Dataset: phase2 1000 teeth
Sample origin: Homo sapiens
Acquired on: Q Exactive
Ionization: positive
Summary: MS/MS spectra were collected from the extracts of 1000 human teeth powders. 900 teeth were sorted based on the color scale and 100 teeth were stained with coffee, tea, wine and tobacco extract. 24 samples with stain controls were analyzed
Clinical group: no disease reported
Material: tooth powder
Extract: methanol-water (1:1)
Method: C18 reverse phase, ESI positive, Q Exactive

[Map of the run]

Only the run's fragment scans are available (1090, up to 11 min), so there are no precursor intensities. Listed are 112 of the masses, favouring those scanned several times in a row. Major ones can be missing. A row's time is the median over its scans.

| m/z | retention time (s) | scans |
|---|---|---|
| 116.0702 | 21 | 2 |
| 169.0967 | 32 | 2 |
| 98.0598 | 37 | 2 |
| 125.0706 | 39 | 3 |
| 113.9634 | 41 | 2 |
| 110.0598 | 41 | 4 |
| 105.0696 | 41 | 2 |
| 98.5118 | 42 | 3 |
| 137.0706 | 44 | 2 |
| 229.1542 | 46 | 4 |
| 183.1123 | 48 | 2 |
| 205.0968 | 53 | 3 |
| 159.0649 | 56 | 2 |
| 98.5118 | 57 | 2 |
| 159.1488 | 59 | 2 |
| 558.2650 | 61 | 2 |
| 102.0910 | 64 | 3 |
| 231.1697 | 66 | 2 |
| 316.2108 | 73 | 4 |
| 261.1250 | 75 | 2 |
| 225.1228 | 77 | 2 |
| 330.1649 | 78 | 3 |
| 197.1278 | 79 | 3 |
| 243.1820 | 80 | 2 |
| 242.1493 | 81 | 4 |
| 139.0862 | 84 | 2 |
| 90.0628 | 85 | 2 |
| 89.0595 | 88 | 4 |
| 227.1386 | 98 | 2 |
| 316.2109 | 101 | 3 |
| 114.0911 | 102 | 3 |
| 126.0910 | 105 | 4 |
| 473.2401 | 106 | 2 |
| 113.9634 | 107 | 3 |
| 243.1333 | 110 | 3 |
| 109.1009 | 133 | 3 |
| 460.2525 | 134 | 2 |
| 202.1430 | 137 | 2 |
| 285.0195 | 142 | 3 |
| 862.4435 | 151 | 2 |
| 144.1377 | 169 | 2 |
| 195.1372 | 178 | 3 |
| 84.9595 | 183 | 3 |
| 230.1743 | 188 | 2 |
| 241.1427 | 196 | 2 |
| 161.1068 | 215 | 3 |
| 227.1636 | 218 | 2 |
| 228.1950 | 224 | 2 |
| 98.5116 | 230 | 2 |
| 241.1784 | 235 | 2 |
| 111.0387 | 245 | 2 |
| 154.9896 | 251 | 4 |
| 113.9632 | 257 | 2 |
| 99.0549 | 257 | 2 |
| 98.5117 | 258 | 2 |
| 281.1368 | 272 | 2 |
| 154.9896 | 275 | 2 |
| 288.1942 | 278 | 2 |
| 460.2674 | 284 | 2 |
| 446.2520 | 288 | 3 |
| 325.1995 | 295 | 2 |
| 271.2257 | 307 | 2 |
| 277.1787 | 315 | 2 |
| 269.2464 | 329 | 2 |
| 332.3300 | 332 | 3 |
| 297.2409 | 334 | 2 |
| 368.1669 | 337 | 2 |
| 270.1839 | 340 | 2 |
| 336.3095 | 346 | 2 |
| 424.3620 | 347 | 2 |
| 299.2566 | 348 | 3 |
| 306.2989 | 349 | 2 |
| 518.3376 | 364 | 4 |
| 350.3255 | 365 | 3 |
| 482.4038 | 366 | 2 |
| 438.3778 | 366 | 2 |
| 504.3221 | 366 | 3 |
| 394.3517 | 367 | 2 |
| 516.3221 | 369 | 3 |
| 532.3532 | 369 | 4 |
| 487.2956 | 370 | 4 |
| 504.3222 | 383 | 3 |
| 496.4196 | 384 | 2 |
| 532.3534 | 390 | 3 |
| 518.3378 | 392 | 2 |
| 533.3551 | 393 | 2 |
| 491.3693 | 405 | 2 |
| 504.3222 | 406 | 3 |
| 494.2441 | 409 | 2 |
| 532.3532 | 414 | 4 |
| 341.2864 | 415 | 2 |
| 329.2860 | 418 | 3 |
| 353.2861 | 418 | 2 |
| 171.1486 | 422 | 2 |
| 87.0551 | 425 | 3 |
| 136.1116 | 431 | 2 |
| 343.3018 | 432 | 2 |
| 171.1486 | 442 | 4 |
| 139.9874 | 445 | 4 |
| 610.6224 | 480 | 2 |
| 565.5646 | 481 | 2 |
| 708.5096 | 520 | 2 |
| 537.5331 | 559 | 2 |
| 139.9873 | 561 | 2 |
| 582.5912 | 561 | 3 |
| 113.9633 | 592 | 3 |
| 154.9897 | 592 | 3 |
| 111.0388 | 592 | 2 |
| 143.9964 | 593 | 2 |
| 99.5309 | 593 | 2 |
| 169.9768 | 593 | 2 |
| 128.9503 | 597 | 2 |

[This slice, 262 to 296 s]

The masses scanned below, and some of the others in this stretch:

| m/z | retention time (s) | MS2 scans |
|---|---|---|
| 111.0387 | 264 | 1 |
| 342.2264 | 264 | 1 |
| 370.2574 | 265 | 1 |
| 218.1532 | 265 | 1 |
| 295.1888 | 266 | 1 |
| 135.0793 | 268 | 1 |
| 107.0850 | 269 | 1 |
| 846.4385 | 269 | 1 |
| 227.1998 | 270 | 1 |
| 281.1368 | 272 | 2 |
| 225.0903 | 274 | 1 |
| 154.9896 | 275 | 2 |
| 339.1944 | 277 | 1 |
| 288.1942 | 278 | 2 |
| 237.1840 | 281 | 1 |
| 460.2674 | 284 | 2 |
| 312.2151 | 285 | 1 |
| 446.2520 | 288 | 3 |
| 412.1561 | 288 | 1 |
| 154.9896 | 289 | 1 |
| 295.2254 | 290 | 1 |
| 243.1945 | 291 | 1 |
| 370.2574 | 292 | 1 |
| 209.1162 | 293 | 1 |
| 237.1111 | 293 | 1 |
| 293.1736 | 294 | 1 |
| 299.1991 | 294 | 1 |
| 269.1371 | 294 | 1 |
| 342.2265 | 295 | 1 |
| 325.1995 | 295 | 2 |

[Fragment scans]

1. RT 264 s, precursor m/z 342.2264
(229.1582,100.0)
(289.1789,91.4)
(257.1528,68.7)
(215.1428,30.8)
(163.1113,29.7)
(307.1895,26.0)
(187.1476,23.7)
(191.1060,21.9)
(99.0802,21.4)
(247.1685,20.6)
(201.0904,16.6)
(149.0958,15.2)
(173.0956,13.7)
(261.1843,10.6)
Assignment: Likely formula C18H28O5 ([M+NH4]+, ion C18H32NO5+). (p = 0.98).
Candidates for C18H28O5 [M+NH4]+, with the chance of each:
  CC=C(C)C1CC=C(C)C(O)CC(=O)CC(OC)C(C)C(=O)O1 (0.12)
  none of these (0.88)
Annotated peaks:
  m/z 307.1895 C18H27O4+ (H2O + NH3 lost)
  m/z 289.1789 C18H25O3+ (2 H2O + NH3 lost)
  m/z 261.1843 C17H25O2+
  m/z 257.1528 C17H21O2+
  m/z 247.1685 C16H23O2+
  m/z 229.1582 C16H21O+
  m/z 215.1428 C15H19O+
  m/z 187.1476 C14H19+
  m/z 173.0956 C12H13O+
  m/z 163.1113 C11H15O+
  m/z 149.0958 C10H13O+
  m/z 99.0802 C6H11O+

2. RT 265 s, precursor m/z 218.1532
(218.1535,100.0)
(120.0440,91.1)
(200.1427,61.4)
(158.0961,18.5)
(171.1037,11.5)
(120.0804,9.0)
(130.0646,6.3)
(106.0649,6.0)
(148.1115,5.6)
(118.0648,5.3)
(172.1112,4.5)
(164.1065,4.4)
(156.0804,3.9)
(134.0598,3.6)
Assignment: Likely formula C14H19NO ([M+H]+, ion C14H20NO+). (p = 0.75).
Annotated peaks:
  m/z 218.1535 precursor
  m/z 200.1427 C14H18N+ (H2O lost)
  m/z 172.1112 C12H14N+ (C2H6O lost)
  m/z 171.1037 C12H13N+•
  m/z 164.1065 C10H14NO+ (C4H6 lost)
  m/z 158.0961 C11H12N+ (C3H8O lost)
  m/z 156.0804 C11H10N+
  m/z 148.1115 C10H14N+ (C4H6O lost)
  m/z 130.0646 C9H8N+ (C5H12O lost)
  m/z 120.0804 C8H10N+ (C6H10O lost)
  m/z 120.0440 C7H6NO+ (C7H14 lost)
  m/z 118.0648 C8H8N+
  m/z 106.0649 C7H8N+

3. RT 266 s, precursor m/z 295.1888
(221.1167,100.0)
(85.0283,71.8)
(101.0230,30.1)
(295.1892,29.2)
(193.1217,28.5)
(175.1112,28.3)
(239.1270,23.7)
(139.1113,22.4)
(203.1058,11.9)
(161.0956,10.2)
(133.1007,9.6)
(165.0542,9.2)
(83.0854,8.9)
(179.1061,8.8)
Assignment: Composition C17H27O4+; not identified further. (p = 0.99).
Annotated peaks:
  m/z 295.1892 precursor
  m/z 239.1270 C13H19O4+ (C4H8 lost)
  m/z 221.1167 C13H17O3+ (C4H10O lost)
  m/z 193.1217 C12H17O2+
  m/z 179.1061 C11H15O2+
  m/z 175.1112 C12H15O+
  m/z 165.0542 C9H9O3+
  m/z 161.0956 C11H13O+
  m/z 139.1113 C9H15O+
  m/z 133.1007 C10H13+
  m/z 101.0230 C4H5O3+
  m/z 85.0283 C4H5O2+
  m/z 83.0854 C6H11+

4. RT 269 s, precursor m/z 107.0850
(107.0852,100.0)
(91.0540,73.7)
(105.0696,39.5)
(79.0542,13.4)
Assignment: Composition C8H11+; not identified further. (p = 1.00).
Candidates for C8H12O [M+H-H2O]+, with the chance of each:
  2,5-dimethylcyclohexa-2,4-dien-1-ol, CC1=CC=C(C)C(O)C1 (0.07)
  1,5-dimethylcyclohexa-2,4-dien-1-ol, CC1=CC=CC(C)(O)C1 (0.06)
  1,4-dimethylcyclohexa-2,4-dien-1-ol, CC1=CCC(C)(O)C=C1 (0.05)
  none of these (0.82)
Annotated peaks:
  m/z 107.0852 precursor
  m/z 91.0540 C7H7+ (CH4 lost)
  m/z 79.0542 C6H7+ (C2H4 lost)

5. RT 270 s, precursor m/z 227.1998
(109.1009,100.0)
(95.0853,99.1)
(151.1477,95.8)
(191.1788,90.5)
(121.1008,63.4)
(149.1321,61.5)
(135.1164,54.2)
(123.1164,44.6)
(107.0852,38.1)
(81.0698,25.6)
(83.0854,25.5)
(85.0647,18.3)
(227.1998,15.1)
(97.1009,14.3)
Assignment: Composition C14H27O2+; not identified further. (p = 1.00).
Annotated peaks:
  m/z 227.1998 precursor
  m/z 191.1788 C14H23+ (2 H2O lost)
  m/z 151.1477 C11H19+ (C3H8O2 lost)
  m/z 149.1321 C11H17+
  m/z 123.1164 C9H15+
  m/z 121.1008 C9H13+
  m/z 109.1009 C8H13+
  m/z 107.0852 C8H11+
  m/z 97.1009 C7H13+
  m/z 95.0853 C7H11+
  m/z 85.0647 C5H9O+
  m/z 83.0854 C6H11+
  m/z 81.0698 C6H9+

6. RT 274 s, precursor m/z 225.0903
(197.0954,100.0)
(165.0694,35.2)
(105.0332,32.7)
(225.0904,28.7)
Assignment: Composition C15H13O2+; not identified further. (p = 1.00).
Annotated peaks:
  m/z 225.0904 precursor
  m/z 197.0954 C14H13O+ (CO lost)
  m/z 165.0694 C13H9+ (C2H4O2 lost)
  m/z 105.0332 C7H5O+

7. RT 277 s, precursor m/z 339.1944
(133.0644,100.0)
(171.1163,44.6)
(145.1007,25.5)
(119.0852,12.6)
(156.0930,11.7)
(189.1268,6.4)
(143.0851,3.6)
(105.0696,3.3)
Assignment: Composition C22H27O3+; not identified further. (p = 1.00). Likely class: Benzene and substituted derivatives.
Annotated peaks:
  m/z 189.1268 C13H17O+
  m/z 171.1163 C13H15+
  m/z 156.0930 C12H12+•
  m/z 145.1007 C11H13+
  m/z 133.0644 C9H9O+
  m/z 119.0852 C9H11+

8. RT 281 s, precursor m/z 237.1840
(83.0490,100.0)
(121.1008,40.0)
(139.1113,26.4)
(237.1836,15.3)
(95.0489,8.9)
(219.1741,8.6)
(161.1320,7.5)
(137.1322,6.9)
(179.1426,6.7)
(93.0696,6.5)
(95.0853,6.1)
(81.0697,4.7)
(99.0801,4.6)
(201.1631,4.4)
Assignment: Likely formula C15H24O2 ([M+H]+, ion C15H25O2+). (p = 0.91).
Annotated peaks:
  m/z 237.1836 precursor
  m/z 219.1741 C15H23O+ (H2O lost)
  m/z 201.1631 C15H21+ (2 H2O lost)
  m/z 179.1426 C12H19O+ (C3H6O lost)
  m/z 161.1320 C12H17+ (C3H8O2 lost)
  m/z 139.1113 C9H15O+ (C6H10O lost)
  m/z 137.1322 C10H17+
  m/z 121.1008 C9H13+
  m/z 99.0801 C6H11O+
  m/z 95.0853 C7H11+
  m/z 95.0489 C6H7O+
  m/z 93.0696 C7H9+
  m/z 83.0490 C5H7O+
  m/z 81.0697 C6H9+

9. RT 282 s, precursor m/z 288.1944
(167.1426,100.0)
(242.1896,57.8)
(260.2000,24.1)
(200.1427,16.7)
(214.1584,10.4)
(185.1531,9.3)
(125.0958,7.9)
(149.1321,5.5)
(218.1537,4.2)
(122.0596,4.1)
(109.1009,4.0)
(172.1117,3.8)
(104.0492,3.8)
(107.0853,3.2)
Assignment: Composition C18H26NO2+; not identified further. (p = 0.99).
Annotated peaks:
  m/z 260.2000 C17H26NO+ (CO lost)
  m/z 242.1896 C17H24N+ (CH2O2 lost)
  m/z 218.1537 C14H20NO+ (C4H6O lost)
  m/z 214.1584 C15H20N+ (C3H6O2 lost)
  m/z 200.1427 C14H18N+ (C4H8O2 lost)
  m/z 185.1531 C11H21O2+
  m/z 167.1426 C11H19O+
  m/z 149.1321 C11H17+
  m/z 125.0958 C8H13O+
  m/z 122.0596 C7H8NO+
  m/z 109.1009 C8H13+

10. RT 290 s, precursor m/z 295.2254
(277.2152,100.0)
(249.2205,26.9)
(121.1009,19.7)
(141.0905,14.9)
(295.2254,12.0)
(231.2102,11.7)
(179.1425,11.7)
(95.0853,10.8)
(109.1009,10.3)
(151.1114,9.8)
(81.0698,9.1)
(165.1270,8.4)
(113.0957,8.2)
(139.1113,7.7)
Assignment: Likely formula C18H30O3 ([M+H]+, ion C18H31O3+). (p = 0.87).
Candidates for C18H30O3 [M+H]+, with the chance of each:
  13-(3-oxocyclopenten-1-yl)tridecanoic acid, O=C(O)CCCCCCCCCCCCC1=CC(=O)CC1 (0.08)
  CCCCCC1=C(CCCCCCCC(=O)O)CCC1=O (in silico) (0.04)
  8-((1R,5S)-2-oxo-5-pentylcyclopent-3-en-1-yl)octanoic acid, CCCCCC1C=CC(=O)C1CCCCCCCC(=O)O (0.04)
  none of these (0.84)
Annotated peaks:
  m/z 295.2254 precursor
  m/z 277.2152 C18H29O2+ (H2O lost)
  m/z 249.2205 C17H29O+ (CH2O2 lost)
  m/z 231.2102 C17H27+ (CH2O2 + H2O lost)
  m/z 179.1425 C12H19O+
  m/z 165.1270 C11H17O+
  m/z 151.1114 C10H15O+
  m/z 141.0905 C8H13O2+
  m/z 139.1113 C9H15O+
  m/z 121.1009 C9H13+
  m/z 113.0957 C7H13O+
  m/z 109.1009 C8H13+
  m/z 95.0853 C7H11+
  m/z 81.0698 C6H9+

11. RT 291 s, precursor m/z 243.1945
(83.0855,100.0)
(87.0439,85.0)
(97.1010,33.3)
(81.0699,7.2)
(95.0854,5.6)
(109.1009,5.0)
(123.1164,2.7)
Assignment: Composition C14H27O3+; not identified further. (p = 1.00).
Annotated peaks:
  m/z 109.1009 C8H13+
  m/z 97.1010 C7H13+
  m/z 95.0854 C7H11+
  m/z 87.0439 C4H7O2+
  m/z 83.0855 C6H11+
  m/z 81.0699 C6H9+

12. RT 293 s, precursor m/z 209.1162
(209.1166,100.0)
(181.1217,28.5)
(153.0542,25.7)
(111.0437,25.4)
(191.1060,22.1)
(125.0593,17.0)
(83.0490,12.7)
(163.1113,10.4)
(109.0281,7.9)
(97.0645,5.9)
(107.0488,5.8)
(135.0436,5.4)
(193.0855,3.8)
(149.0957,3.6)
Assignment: Composition C12H17O3+; not identified further. (p = 0.99).
Annotated peaks:
  m/z 209.1166 precursor
  m/z 193.0855 C11H13O3+ (CH4 lost)
  m/z 191.1060 C12H15O2+ (H2O lost)
  m/z 181.1217 C11H17O2+ (CO lost)
  m/z 163.1113 C11H15O+ (CH2O2 lost)
  m/z 153.0542 C8H9O3+ (C4H8 lost)
  m/z 149.0957 C10H13O+ (C2H4O2 lost)
  m/z 135.0436 C8H7O2+ (C4H10O lost)
  m/z 125.0593 C7H9O2+ (C5H8O lost)
  m/z 111.0437 C6H7O2+ (C6H10O lost)
  m/z 109.0281 C6H5O2+
  m/z 107.0488 C7H7O+
  m/z 97.0645 C6H9O+
  m/z 83.0490 C5H7O+

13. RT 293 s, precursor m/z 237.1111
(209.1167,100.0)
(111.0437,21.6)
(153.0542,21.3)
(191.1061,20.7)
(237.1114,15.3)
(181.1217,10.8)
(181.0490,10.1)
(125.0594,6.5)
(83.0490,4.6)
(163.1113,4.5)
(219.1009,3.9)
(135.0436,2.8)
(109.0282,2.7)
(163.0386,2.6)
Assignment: Composition C13H17O4+; not identified further. (p = 0.99).
Annotated peaks:
  m/z 237.1114 precursor
  m/z 209.1167 C12H17O3+ (CO lost)
  m/z 191.1061 C12H15O2+ (CH2O2 lost)
  m/z 181.1217 C11H17O2+ (C2O2 lost)
  m/z 181.0490 C9H9O4+ (C4H8 lost)
  m/z 163.1113 C11H15O+ (C2H2O3 lost)
  m/z 153.0542 C8H9O3+ (C5H8O lost)
  m/z 125.0594 C7H9O2+
  m/z 111.0437 C6H7O2+
  m/z 83.0490 C5H7O+

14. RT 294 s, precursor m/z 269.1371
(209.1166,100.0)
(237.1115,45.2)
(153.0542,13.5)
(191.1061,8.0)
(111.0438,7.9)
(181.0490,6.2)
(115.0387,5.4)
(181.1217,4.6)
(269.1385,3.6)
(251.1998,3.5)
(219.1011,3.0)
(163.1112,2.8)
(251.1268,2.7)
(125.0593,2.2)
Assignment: Composition C14H21O5+; not identified further. (p = 1.00).
Annotated peaks:
  m/z 269.1385 precursor
  m/z 237.1115 C13H17O4+ (CH4O lost)
  m/z 209.1166 C12H17O3+ (C2H4O2 lost)
  m/z 191.1061 C12H15O2+ (C2H6O3 lost)
  m/z 181.1217 C11H17O2+ (C3H4O3 lost)
  m/z 181.0490 C9H9O4+ (C5H12O lost)
  m/z 153.0542 C8H9O3+
  m/z 115.0387 C5H7O3+
  m/z 111.0438 C6H7O2+

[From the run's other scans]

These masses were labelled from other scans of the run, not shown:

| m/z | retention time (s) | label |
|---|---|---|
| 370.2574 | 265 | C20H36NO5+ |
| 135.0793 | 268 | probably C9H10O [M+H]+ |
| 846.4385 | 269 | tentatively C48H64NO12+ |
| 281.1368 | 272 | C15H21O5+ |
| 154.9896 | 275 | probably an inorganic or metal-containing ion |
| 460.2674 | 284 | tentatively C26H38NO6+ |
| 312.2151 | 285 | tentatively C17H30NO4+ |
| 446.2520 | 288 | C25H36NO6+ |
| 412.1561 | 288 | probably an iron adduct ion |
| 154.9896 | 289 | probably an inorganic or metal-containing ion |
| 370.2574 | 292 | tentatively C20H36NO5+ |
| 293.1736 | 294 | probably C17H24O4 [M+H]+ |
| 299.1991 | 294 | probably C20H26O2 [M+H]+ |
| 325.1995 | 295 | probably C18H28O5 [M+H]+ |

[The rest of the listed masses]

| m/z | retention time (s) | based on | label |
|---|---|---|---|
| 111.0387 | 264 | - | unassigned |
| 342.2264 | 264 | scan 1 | probably C18H28O5 [M+NH4]+ |
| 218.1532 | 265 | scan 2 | probably C14H19NO [M+H]+ |
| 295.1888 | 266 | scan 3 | C17H27O4+ |
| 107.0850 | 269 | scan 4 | C8H11+ |
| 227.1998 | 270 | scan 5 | C14H27O2+ |
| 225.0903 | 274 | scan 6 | C15H13O2+ |
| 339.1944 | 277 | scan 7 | C22H27O3+ |
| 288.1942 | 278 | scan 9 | C18H26NO2+ |
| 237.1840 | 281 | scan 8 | probably C15H24O2 [M+H]+ |
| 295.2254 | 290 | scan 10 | probably C18H30O3 [M+H]+ |
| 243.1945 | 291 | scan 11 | C14H27O3+ |
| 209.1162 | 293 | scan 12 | C12H17O3+ |
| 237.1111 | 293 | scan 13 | C13H17O4+ |
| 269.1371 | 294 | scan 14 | C14H21O5+ |
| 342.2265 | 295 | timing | probably [M+NH4]+ of the molecule that gives 325.1995 (C18H28O5) |

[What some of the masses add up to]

- At 295 s, 2 masses probably come from one molecule, C18H28O5: 325.1995 [M+H]+ and 342.2265 [M+NH4]+.